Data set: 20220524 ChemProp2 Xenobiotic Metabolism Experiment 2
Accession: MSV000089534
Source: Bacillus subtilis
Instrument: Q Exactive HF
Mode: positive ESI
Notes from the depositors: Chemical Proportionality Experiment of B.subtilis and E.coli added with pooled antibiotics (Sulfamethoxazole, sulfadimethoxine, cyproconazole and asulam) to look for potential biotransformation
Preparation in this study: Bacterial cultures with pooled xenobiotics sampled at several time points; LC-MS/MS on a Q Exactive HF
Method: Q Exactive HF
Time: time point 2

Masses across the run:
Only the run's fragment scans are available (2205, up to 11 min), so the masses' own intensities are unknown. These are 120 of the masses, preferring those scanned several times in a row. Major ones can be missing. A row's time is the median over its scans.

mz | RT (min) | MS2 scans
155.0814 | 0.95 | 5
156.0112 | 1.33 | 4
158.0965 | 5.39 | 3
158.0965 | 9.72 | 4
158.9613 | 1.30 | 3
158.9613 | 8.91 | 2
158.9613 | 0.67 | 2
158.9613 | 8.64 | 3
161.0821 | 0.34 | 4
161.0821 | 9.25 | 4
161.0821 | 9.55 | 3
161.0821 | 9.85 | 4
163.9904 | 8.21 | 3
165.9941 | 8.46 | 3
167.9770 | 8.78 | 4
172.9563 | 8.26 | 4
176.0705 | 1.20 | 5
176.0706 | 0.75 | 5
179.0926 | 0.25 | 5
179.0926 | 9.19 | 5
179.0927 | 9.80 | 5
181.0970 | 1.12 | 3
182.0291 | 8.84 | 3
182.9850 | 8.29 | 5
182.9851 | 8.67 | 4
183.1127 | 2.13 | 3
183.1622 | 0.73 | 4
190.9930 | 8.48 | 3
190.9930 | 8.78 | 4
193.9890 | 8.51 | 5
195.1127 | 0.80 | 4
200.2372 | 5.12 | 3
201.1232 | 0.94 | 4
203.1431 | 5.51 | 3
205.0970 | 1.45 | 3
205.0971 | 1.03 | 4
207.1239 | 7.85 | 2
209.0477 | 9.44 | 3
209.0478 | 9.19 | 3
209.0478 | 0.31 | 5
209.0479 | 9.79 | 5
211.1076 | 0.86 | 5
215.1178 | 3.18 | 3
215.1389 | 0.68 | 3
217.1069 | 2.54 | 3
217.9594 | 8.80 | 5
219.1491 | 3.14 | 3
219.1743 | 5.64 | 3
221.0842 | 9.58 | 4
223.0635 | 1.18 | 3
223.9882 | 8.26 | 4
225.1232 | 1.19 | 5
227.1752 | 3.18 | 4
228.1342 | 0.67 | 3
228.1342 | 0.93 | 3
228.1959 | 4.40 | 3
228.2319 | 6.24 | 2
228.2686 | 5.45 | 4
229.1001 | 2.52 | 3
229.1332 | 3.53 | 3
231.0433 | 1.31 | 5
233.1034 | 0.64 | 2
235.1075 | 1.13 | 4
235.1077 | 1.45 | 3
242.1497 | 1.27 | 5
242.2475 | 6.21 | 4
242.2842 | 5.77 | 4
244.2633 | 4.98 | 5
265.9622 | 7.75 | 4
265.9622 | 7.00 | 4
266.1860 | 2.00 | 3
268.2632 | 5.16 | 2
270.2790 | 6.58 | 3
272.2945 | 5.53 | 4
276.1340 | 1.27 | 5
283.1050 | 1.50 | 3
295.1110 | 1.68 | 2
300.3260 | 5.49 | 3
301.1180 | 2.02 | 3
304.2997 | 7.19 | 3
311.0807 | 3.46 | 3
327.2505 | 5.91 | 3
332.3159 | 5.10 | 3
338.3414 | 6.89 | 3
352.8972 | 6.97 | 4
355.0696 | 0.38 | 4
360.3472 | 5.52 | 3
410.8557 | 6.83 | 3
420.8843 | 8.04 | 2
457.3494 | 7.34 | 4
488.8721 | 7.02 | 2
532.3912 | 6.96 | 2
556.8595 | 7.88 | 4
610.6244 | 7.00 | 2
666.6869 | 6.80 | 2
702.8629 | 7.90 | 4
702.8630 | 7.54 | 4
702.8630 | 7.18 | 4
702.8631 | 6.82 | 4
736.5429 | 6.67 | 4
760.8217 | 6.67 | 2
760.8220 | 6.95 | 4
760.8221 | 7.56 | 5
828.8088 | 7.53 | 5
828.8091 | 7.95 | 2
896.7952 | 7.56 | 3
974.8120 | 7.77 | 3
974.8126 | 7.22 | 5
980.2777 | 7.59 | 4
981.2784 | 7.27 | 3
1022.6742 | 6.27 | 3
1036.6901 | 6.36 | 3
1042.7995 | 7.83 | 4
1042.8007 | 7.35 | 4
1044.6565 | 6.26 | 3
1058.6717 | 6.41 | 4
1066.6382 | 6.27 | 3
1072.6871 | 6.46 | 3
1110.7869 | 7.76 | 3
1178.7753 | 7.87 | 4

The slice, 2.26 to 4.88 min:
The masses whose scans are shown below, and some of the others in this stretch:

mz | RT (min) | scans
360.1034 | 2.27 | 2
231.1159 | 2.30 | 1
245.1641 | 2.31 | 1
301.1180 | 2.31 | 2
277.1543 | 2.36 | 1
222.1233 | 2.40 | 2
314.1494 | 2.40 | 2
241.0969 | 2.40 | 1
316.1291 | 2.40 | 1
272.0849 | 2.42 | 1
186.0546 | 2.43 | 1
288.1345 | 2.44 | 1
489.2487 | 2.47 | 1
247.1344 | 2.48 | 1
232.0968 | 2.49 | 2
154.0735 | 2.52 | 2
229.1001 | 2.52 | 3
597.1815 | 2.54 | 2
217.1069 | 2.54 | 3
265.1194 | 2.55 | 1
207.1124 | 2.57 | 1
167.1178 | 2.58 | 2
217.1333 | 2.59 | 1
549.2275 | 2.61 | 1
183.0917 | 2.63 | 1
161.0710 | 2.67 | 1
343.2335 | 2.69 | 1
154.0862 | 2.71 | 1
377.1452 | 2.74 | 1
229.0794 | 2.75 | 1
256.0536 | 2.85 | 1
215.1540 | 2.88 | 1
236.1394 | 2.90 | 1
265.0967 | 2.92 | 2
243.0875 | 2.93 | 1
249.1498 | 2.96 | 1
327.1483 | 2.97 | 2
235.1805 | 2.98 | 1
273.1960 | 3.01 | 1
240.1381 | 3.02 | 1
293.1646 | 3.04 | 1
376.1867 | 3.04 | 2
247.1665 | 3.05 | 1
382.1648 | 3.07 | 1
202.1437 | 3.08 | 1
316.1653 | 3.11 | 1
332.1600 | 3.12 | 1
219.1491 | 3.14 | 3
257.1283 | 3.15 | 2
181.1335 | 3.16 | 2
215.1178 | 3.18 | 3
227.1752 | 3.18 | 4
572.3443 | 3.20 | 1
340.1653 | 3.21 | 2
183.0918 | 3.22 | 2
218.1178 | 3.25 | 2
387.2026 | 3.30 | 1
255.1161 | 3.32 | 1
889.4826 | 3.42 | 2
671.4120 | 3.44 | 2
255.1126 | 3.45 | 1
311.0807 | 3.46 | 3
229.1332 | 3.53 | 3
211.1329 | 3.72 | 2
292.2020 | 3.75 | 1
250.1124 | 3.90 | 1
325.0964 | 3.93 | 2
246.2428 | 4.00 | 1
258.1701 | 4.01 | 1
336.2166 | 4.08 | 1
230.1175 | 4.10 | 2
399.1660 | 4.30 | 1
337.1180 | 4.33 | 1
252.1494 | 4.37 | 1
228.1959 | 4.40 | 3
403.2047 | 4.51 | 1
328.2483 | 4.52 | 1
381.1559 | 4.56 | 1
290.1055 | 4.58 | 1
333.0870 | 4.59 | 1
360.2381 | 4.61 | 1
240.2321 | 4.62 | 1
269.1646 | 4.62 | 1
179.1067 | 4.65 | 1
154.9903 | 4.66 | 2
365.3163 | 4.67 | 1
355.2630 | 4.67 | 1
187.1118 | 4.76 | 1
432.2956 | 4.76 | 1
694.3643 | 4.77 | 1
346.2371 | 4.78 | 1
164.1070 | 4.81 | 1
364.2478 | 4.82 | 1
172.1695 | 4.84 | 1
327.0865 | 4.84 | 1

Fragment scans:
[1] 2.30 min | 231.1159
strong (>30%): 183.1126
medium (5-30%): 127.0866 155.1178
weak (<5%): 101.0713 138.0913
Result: The ion is C10H19N2O2S+. Estimated probability 1.00. Likely class: Carboximidic acids and derivatives.
Peak assignments:
  127.0866 C6H11N2O+
  155.1178 C8H15N2O+
  183.1126 C9H15N2O2+

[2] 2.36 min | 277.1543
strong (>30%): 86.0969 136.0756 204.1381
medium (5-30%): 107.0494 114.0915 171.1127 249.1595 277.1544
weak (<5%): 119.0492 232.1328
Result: Neutral formula C15H20N2O3 ([M+H]+); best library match Cyclo(Tyr-Leu), SMILES CC(C)CC1NC(=O)C(Cc2ccc(O)cc2)NC1=O. No standard was run, so an isomer is possible. Class: Organic acids and derivatives > Carboxylic acids and derivatives.
Peak assignments:
  86.0969 C5H12N+
  107.0494 C7H7O+
  114.0915 C6H12NO+
  119.0492 C8H7O+
  136.0756 C8H10NO+
  171.1127 C8H15N2O2+
  204.1381 C13H18NO+
  232.1328 C14H18NO2+
  249.1595 C14H21N2O2+
  277.1544 C15H21N2O3+ (precursor)

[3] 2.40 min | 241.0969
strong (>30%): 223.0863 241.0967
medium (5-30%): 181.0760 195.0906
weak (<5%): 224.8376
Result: Likely formula C14H12N2O2 ([M+H]+, ion C14H13N2O2+). Estimated probability 0.82.
Peak assignments:
  181.0760 C12H9N2+
  223.0863 C14H11N2O+
  241.0967 C14H13N2O2+ (precursor)
Ranked candidates for C14H12N2O2 [M+H]+:
  O=C(O)CCc1nccc2c1[nH]c1ccccc12: 15%
  none of these: 85%

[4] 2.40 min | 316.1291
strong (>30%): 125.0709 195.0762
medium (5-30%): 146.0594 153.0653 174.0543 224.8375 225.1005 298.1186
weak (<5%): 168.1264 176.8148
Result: Likely formula C16H17N3O4 ([M+H]+, ion C16H18N3O4+). Estimated probability 0.98.
Peak assignments:
  125.0709 C6H9N2O+
  146.0594 C9H8NO+
  153.0653 C7H9N2O2+
  174.0543 C10H8NO2+
  195.0762 C9H11N2O3+
  298.1186 C16H16N3O3+
Ranked candidates for C16H17N3O4 [M+H]+:
  Asperochramide D, O=C1NC(CC2(O)C(=O)Nc3ccccc32)C(=O)N2CCCC12: 8%
  O=CNc1ccccc1C(=O)CC1NC(=O)C2CCCN2C1=O (in silico): 4%
  none of these: 88%

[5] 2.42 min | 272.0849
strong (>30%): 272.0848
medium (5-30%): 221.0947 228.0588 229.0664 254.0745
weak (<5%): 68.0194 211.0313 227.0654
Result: Likely formula C14H13N3OS ([M+H]+, ion C14H14N3OS+). Estimated probability 0.81.
Peak assignments:
  221.0947 C14H11N3+•
  228.0588 C12H10N3S+
  229.0664 C12H11N3S+•
  254.0745 C14H12N3S+
  272.0848 C14H14N3OS+ (precursor)

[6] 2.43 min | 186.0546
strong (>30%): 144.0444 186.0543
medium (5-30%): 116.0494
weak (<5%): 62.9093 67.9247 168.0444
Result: The ion is C11H8NO2+. Estimated probability 1.00.
Peak assignments:
  116.0494 C8H6N+
  144.0444 C9H6NO+
  168.0444 C11H6NO+
  186.0543 C11H8NO2+ (precursor)

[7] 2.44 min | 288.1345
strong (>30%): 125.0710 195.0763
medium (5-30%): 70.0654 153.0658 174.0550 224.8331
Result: The ion is C15H18N3O3+. Estimated probability 1.00.
Peak assignments:
  70.0654 C4H8N+
  125.0710 C6H9N2O+
  153.0658 C7H9N2O2+
  174.0550 C10H8NO2+
  195.0763 C9H11N2O3+

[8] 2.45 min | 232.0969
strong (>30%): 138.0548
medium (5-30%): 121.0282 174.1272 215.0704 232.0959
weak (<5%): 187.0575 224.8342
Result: The ion is C13H14NO3+. Estimated probability 0.99.
Peak assignments:
  121.0282 C7H5O2+
  138.0548 C7H8NO2+
  215.0704 C13H11O3+
  232.0959 C13H14NO3+ (precursor)

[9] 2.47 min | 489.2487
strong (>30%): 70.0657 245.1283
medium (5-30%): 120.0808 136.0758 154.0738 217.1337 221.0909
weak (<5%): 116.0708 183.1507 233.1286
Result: The ion is C28H33N4O4+. Estimated probability 1.00. Likely class: Carboxylic acids and derivatives.
Peak assignments:
  70.0657 C4H8N+
  116.0708 C5H10NO2+
  120.0808 C8H10N+
  136.0758 C8H10NO+
  217.1337 C13H17N2O+
  233.1286 C13H17N2O2+
  245.1283 C14H17N2O2+

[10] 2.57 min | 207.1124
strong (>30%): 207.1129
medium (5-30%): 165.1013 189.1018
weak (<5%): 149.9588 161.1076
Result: Likely formula C11H14N2O2 ([M+H]+, ion C11H15N2O2+). Estimated probability 0.93.
Peak assignments:
  161.1076 C10H13N2+
  189.1018 C11H13N2O+
  207.1129 C11H15N2O2+ (precursor)
Ranked candidates for C11H14N2O2 [M+H]+:
  N-(3-acetamido-4-methylphenyl)acetamide, CC(=O)Nc1ccc(C)c(NC(C)=O)c1: 38%
  O=C1CC(O)CCCN1c1ccccn1 (in silico): 5%
  CC(=O)Nc1cc(NC=O)c(C)cc1C (in silico): 4%
  none of these: 53%

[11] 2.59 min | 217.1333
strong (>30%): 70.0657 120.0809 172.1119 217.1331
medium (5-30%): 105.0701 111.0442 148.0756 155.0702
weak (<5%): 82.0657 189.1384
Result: The ion is C13H17N2O+. May be an in-source fragment. Estimated probability 1.00.
Peak assignments:
  70.0657 C4H8N+
  82.0657 C5H8N+
  105.0701 C8H9+
  120.0809 C8H10N+
  148.0756 C9H10NO+
  172.1119 C12H14N+
  189.1384 C12H17N2+
  217.1331 C13H17N2O+ (precursor)

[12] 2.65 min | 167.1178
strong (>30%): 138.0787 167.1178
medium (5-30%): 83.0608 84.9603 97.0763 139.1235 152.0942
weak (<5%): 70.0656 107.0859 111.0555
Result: Likely formula C9H14N2O ([M+H]+, ion C9H15N2O+). Estimated probability 0.91.
Peak assignments:
  70.0656 C4H8N+
  83.0608 C4H7N2+
  97.0763 C5H9N2+
  107.0859 C8H11+
  111.0555 C5H7N2O+
  138.0787 C7H10N2O+•
  139.1235 C8H15N2+
  152.0942 C8H12N2O+•
  167.1178 C9H15N2O+ (precursor)
Ranked candidates for C9H14N2O [M+H]+:
  CCC(C)c1nccnc1OC: 25%
  CCC(C)c1cnc(C)c(O)n1 (in silico): 3%
  CCC(C)c1ncc(C)[nH]c1=O (in silico): 3%
  none of these: 69%

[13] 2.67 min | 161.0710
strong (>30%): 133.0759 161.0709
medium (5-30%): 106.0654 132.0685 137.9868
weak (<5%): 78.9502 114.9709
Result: Likely formula C9H8N2O ([M+H]+, ion C9H9N2O+). Estimated probability 0.98.
Peak assignments:
  106.0654 C7H8N+
  132.0685 C8H8N2+•
  133.0759 C8H9N2+
  161.0709 C9H9N2O+ (precursor)
Ranked candidates for C9H8N2O [M+H]+:
  N-(1H-indol-3-yl)formamide, O=CNc1c[nH]c2ccccc12: 20%
  4-(1,3-oxazol-5-yl)aniline, Nc1ccc(-c2cnco2)cc1: 4%
  none of these: 76%

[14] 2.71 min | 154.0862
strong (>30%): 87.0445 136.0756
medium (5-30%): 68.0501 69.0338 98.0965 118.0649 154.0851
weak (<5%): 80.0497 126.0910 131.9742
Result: Likely formula C8H11NO2 ([M+H]+, ion C8H12NO2+). Estimated probability 0.98.
Peak assignments:
  68.0501 C4H6N+
  69.0338 C4H5O+
  80.0497 C5H6N+
  87.0445 C4H7O2+
  98.0965 C6H12N+
  118.0649 C8H8N+
  136.0756 C8H10NO+
  154.0851 C8H12NO2+ (precursor)
Ranked candidates for C8H11NO2 [M+H]+:
  4-pyrrol-1-ylbutanoic acid, O=C(O)CCCn1cccc1 (in silico): 16%
  none of these: 84%

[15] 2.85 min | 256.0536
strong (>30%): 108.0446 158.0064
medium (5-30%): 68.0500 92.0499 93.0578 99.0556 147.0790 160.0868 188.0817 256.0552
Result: Formula C13H9N3OS ([M+H]+), rings plus double bonds: 11. No structure assigned.
Peak assignments:
  92.0499 C6H6N+
  108.0446 C6H6NO+
  256.0552 C13H10N3OS+ (precursor)

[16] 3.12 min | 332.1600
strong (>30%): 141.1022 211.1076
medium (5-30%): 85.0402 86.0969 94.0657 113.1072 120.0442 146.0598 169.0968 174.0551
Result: Likely formula C17H21N3O4 ([M+H]+, ion C17H22N3O4+). Estimated probability 0.70.
Peak assignments:
  85.0402 C3H5N2O+
  86.0969 C5H12N+
  94.0657 C6H8N+
  113.1072 C6H13N2+
  120.0442 C7H6NO+
  141.1022 C7H13N2O+
  146.0598 C9H8NO+
  169.0968 C8H13N2O2+
  174.0551 C10H8NO2+
  211.1076 C10H15N2O3+

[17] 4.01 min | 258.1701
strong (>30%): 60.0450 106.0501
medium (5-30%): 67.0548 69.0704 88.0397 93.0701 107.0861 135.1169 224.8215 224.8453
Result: The ion is C13H24NO4+. Estimated probability 1.00.
Peak assignments:
  60.0450 C2H6NO+
  67.0548 C5H7+
  69.0704 C5H9+
  88.0397 C3H6NO2+
  93.0701 C7H9+
  106.0501 C3H8NO3+
  107.0861 C8H11+
  135.1169 C10H15+

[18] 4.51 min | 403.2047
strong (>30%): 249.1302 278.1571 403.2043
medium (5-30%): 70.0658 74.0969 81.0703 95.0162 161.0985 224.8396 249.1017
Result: Tentative formulas, best first: C22H31N2O3S+ 0.83. The first would be C22H30N2O3S as [M+H]+. Under C22H31N2O3S+: fragments: 278.1571 C16H24NOS+, 249.1302 C15H21OS+, 95.0162 C2H7O2S+, 81.0703 C6H9+, 74.0969 C4H12N+, 70.0658 C4H8N+. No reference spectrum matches.

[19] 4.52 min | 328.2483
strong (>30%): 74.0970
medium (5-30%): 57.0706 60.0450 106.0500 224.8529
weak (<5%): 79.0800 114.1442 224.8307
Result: Tentatively the lipid FA 15:1 amide of serine (C18H33NO4, [M+H]+). Estimated probability 0.57.
Peak assignments:
  57.0706 C4H9+
  60.0450 C2H6NO+
  74.0970 C4H12N+
  106.0500 C3H8NO3+

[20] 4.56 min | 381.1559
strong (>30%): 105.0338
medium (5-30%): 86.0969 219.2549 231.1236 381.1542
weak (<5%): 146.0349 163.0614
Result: Best ion formula, uncertain: C20H21N4O4+. Estimated probability 0.64.
Peak assignments:
  86.0969 C5H12N+
  105.0338 C7H5O+
  146.0349 C7H4N3O+
  231.1236 C12H15N4O+
  381.1542 C20H21N4O4+ (precursor)
Ranked candidates for C20H20N4O4 [M+H]+:
  CCC(C)C(C(=O)O)N(C(=O)c1ccccc1)C(=O)c1cccc(N=[N+]=[N-])c1 (in silico): 12%
  none of these: 88%

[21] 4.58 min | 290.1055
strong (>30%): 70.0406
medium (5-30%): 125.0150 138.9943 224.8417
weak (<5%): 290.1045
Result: Likely formula C15H16ClN3O ([M+H]+, ion C15H17ClN3O+). Estimated probability 0.75. Likely class: Benzene and substituted derivatives.
Peak assignments:
  125.0150 C7H6Cl+
  138.9943 C7H4ClO+
  290.1045 C15H17ClN3O+ (precursor)

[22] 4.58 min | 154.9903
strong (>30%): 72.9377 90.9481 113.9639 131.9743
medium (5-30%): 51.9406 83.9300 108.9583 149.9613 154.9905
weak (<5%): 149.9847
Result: Likely inorganic or metal-containing ion. Estimated probability 0.80.

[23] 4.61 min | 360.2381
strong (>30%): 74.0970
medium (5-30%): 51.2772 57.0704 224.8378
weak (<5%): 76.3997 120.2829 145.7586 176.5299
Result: Best ion formula, uncertain: C18H34NO6+. Estimated probability 0.77.
Peak assignments:
  57.0704 C4H9+
  74.0970 C4H12N+

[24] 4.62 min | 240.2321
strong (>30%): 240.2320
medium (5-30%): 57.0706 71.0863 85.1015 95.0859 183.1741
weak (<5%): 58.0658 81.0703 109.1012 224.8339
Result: The ion is C15H30NO+. Estimated probability 1.00.
Peak assignments:
  57.0706 C4H9+
  58.0658 C3H8N+
  71.0863 C5H11+
  81.0703 C6H9+
  85.1015 C6H13+
  95.0859 C7H11+
  109.1012 C8H13+
  183.1741 C12H23O+
  240.2320 C15H30NO+ (precursor)
Ranked candidates for C15H31NO2 [M+H-H2O]+:
  Lauric isopropanolamide, CCCCCCCCCCCC(=O)NCC(C)O: 15%
  N-(3-hydroxypropyl)dodecanamide, CCCCCCCCCCCC(=O)NCCCO: 8%
  none of these: 77%

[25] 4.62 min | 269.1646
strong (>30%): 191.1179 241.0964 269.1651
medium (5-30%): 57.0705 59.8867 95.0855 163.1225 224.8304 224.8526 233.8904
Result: Best ion formula, uncertain: C17H21N2O+. Estimated probability 0.59.
Peak assignments:
  57.0705 C4H9+
  95.0855 C7H11+
  163.1225 C10H15N2+
  191.1179 C11H15N2O+
  269.1651 C17H21N2O+ (precursor)

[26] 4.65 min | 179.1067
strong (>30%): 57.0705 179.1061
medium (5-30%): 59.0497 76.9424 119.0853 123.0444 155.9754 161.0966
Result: [M+H]+ of C11H14O2; best candidate, uncertain: 4-tert-Butylbenzoic acid, CC(C)(C)c1ccc(C(=O)O)cc1. Estimated probability 0.62.
Peak assignments:
  57.0705 C4H9+
  59.0497 C3H7O+
  119.0853 C9H11+
  123.0444 C7H7O2+
  161.0966 C11H13O+
  179.1061 C11H15O2+ (precursor)
Ranked candidates for C11H14O2 [M+H]+:
  4-tert-Butylbenzoic acid, CC(C)(C)c1ccc(C(=O)O)cc1: 62%
  none of these: 38%

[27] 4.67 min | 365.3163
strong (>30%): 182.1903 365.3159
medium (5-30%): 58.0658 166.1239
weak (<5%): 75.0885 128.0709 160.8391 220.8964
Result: Likely formula C22H40N2O2 ([M+H]+, ion C22H41N2O2+). Estimated probability 0.88.
Peak assignments:
  58.0658 C3H8N+
  128.0709 C6H10NO2+
  182.1903 C12H24N+
  365.3159 C22H41N2O2+ (precursor)
Ranked candidates for C22H40N2O2 [M+H]+:
  CCCCCCN1C(=O)C2(CC(C)(C)NC(C)(C)C2)OC12CCCCC2: 25%
  CC1(C)CC2(CC(C)(C)N1)OC1(CCCCCCCCCCC1)NC2=O: 23%
  CCCCCCCCC1CC2(C1)NC(=O)C1(CC(C)(C)NC(C)(C)C1)O2: 6%
  CC1(C)NCCC2(OC3(CCCCCCCCCCC3)NC2=O)C1(C)C: 5%
  none of these: 41%

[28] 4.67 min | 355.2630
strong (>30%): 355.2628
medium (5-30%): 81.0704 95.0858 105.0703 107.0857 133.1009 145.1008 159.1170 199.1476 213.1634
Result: The ion is C24H35O2+. Estimated probability 1.00.
Peak assignments:
  81.0704 C6H9+
  95.0858 C7H11+
  105.0703 C8H9+
  107.0857 C8H11+
  133.1009 C10H13+
  145.1008 C11H13+
  159.1170 C12H15+
  199.1476 C15H19+
  213.1634 C16H21+
  355.2628 C24H35O2+ (precursor)

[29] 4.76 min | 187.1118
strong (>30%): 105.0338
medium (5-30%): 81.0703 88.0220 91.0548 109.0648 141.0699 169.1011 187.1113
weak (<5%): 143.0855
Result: The ion is C13H15O+. Estimated probability 1.00.
Peak assignments:
  81.0703 C6H9+
  91.0548 C7H7+
  105.0338 C7H5O+
  109.0648 C7H9O+
  141.0699 C11H9+
  169.1011 C13H13+
  187.1113 C13H15O+ (precursor)

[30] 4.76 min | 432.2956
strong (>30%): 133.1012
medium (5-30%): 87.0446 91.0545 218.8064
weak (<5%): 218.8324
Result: Likely formula C22H38O7 ([M+NH4]+, ion C22H42NO7+). Estimated probability 0.72.
Peak assignments:
  87.0446 C4H7O2+
  91.0545 C7H7+
  133.1012 C10H13+

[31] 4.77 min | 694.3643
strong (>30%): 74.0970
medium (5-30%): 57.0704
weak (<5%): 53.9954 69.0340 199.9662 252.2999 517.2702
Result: By mass alone: 74.0970 C4H12N+, 57.0704 C4H9+. Formula: undetermined. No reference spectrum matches.

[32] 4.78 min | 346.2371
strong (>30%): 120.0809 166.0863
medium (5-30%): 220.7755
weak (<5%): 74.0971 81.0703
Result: Likely formula C21H31NO3 ([M+H]+, ion C21H32NO3+). Estimated probability 0.82. Likely class: Carboxylic acids and derivatives.
Peak assignments:
  120.0809 C8H10N+
  166.0863 C9H12NO2+

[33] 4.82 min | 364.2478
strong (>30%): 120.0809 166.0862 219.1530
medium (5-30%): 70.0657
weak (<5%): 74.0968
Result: Likely formula C21H33NO4 ([M+H]+, ion C21H34NO4+). Estimated probability 0.81. Likely class: Carboxylic acids and derivatives.
Peak assignments:
  70.0657 C4H8N+
  74.0968 C4H12N+
  120.0809 C8H10N+
  166.0862 C9H12NO2+
Ranked candidates for C21H33NO4 [M+H]+:
  2-(12-hydroxydodecanoylamino)-3-phenylpropanoic acid, O=C(CCCCCCCCCCCO)NC(Cc1ccccc1)C(=O)O: 13%
  3-hydroxylauroyl phenylalanine, CCCCCCCCCC(O)CC(=O)NC(Cc1ccccc1)C(=O)O (in silico): 7%
  CCCCCCCCCCC(O)C(=O)NC(Cc1ccccc1)C(=O)O (in silico): 3%
  none of these: 77%

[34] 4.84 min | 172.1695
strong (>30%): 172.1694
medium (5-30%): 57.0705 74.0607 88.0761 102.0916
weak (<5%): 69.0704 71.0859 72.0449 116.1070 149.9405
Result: Likely Decanamide, CCCCCCCCCC(N)=O (C10H21NO, [M+H]+). Estimated probability 0.72.
Peak assignments:
  57.0705 C4H9+ from *CCCC
  69.0704 C5H9+
  71.0859 C5H11+ from *CCCCC
  72.0449 C3H6NO+
  74.0607 C3H8NO+
  88.0761 C4H10NO+ from *CCCC(N)=O
  102.0916 C5H12NO+ from *CCCCC(N)=O
  116.1070 C6H14NO+ from *CCCCCC(N)=O
  172.1694 C10H22NO+ (precursor)
Ranked candidates for C10H21NO [M+H]+:
  Decanamide, CCCCCCCCCC(N)=O: 72%
  none of these: 28%

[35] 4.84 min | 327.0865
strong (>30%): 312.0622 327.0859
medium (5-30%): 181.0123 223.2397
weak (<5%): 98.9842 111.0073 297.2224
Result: Likely formula C18H14O6 ([M+H]+, ion C18H15O6+). Estimated probability 0.93.
Peak assignments:
  111.0073 C5H3O3+
  181.0123 C8H5O5+
  312.0622 C17H12O6+•
  327.0859 C18H15O6+ (precursor)
Ranked candidates for C18H14O6 [M+H]+:
  COc1ccc(-c2cc(=O)c3c(OC)c4c(cc3o2)OCO4)cc1 (in silico): 15%
  none of these: 85%

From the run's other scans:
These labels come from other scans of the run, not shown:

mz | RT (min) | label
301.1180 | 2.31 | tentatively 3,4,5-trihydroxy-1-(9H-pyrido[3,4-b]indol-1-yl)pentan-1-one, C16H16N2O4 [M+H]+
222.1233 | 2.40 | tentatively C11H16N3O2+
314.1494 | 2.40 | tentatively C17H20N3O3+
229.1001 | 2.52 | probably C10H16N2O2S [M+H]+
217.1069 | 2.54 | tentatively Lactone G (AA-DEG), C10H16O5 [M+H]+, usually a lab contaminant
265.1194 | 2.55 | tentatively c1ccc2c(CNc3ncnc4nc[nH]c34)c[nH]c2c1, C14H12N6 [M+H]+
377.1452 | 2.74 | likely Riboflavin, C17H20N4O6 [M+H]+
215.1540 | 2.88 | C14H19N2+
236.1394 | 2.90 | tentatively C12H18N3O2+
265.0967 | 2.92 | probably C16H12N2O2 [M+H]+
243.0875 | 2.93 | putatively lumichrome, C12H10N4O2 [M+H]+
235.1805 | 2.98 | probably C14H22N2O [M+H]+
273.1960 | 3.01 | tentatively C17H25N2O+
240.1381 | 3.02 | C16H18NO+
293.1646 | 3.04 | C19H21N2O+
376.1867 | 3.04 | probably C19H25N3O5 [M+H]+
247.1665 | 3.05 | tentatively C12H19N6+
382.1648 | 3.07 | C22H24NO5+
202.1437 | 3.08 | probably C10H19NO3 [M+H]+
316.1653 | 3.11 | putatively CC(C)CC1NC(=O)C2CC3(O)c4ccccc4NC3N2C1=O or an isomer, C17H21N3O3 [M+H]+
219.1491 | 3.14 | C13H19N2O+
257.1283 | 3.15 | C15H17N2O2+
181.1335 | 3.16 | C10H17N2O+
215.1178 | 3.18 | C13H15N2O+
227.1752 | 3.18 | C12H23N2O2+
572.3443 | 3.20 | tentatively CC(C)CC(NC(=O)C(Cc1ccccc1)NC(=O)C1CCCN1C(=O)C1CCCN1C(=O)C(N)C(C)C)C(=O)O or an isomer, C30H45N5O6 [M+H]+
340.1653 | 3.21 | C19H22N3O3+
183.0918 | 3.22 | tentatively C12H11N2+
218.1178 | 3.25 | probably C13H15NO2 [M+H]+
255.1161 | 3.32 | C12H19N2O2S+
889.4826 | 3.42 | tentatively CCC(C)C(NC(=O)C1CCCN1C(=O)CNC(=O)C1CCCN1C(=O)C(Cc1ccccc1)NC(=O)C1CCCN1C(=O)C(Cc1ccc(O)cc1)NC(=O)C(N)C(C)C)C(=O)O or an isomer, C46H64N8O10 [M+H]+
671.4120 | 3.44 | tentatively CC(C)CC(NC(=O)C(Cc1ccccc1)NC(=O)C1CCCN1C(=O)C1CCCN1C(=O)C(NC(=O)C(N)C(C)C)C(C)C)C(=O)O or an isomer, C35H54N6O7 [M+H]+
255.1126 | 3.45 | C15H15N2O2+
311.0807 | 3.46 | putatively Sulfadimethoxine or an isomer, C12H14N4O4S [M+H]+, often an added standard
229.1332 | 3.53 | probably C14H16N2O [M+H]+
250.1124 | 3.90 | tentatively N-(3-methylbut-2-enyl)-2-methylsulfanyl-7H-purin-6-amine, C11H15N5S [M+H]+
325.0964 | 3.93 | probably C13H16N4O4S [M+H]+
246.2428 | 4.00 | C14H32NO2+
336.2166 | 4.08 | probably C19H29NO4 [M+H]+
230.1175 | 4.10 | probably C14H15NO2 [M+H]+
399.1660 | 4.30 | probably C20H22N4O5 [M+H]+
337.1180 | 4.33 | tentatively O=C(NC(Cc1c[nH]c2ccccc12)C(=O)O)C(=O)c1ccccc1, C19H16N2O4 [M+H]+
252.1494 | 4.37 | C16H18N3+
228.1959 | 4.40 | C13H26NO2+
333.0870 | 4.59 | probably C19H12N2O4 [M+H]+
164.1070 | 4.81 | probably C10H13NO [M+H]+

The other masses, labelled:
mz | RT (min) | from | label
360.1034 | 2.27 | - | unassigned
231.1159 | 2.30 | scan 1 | C10H19N2O2S+
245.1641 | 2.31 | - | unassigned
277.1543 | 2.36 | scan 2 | putatively Cyclo(Tyr-Leu) or an isomer, C15H20N2O3 [M+H]+
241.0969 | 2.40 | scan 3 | probably C14H12N2O2 [M+H]+
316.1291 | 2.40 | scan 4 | probably C16H17N3O4 [M+H]+
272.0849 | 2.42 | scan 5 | probably C14H13N3OS [M+H]+
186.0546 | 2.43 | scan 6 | C11H8NO2+
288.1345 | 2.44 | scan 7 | C15H18N3O3+
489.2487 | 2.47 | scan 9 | C28H33N4O4+
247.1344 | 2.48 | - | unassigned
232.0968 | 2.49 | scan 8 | C13H14NO3+
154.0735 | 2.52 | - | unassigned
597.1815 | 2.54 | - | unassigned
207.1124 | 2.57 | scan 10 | probably C11H14N2O2 [M+H]+
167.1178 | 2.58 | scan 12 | probably C9H14N2O [M+H]+
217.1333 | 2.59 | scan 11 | C13H17N2O+
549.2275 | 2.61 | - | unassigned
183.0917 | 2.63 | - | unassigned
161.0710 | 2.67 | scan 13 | probably C9H8N2O [M+H]+
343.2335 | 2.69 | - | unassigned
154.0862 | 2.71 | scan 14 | probably C8H11NO2 [M+H]+
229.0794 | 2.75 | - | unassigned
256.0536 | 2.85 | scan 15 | probably C13H9N3OS [M+H]+
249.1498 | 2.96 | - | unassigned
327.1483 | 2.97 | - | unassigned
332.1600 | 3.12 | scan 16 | probably C17H21N3O4 [M+H]+
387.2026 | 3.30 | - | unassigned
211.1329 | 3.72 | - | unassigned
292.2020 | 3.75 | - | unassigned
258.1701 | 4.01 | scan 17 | C13H24NO4+
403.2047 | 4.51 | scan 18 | unassigned
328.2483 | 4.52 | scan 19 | tentatively FA 15:1 amide of serine, C18H33NO4 [M+H]+
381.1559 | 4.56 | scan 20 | tentatively C20H21N4O4+
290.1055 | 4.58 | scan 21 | probably C15H16ClN3O [M+H]+
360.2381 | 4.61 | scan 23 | tentatively C18H34NO6+
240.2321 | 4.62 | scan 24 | C15H30NO+
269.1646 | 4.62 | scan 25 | tentatively C17H21N2O+
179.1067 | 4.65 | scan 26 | tentatively 4-tert-Butylbenzoic acid, C11H14O2 [M+H]+
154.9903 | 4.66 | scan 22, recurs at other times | probably an inorganic or metal-containing ion (perhaps background, or a peak's tail)
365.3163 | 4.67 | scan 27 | probably C22H40N2O2 [M+H]+
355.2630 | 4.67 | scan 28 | C24H35O2+
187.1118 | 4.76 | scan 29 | C13H15O+
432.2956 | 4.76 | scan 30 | probably C22H38O7 [M+NH4]+
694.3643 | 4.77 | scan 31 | unassigned
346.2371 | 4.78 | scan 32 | probably C21H31NO3 [M+H]+
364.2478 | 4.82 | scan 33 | probably C21H33NO4 [M+H]+
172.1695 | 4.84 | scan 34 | likely Decanamide, C10H21NO [M+H]+
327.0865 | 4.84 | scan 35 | probably C18H14O6 [M+H]+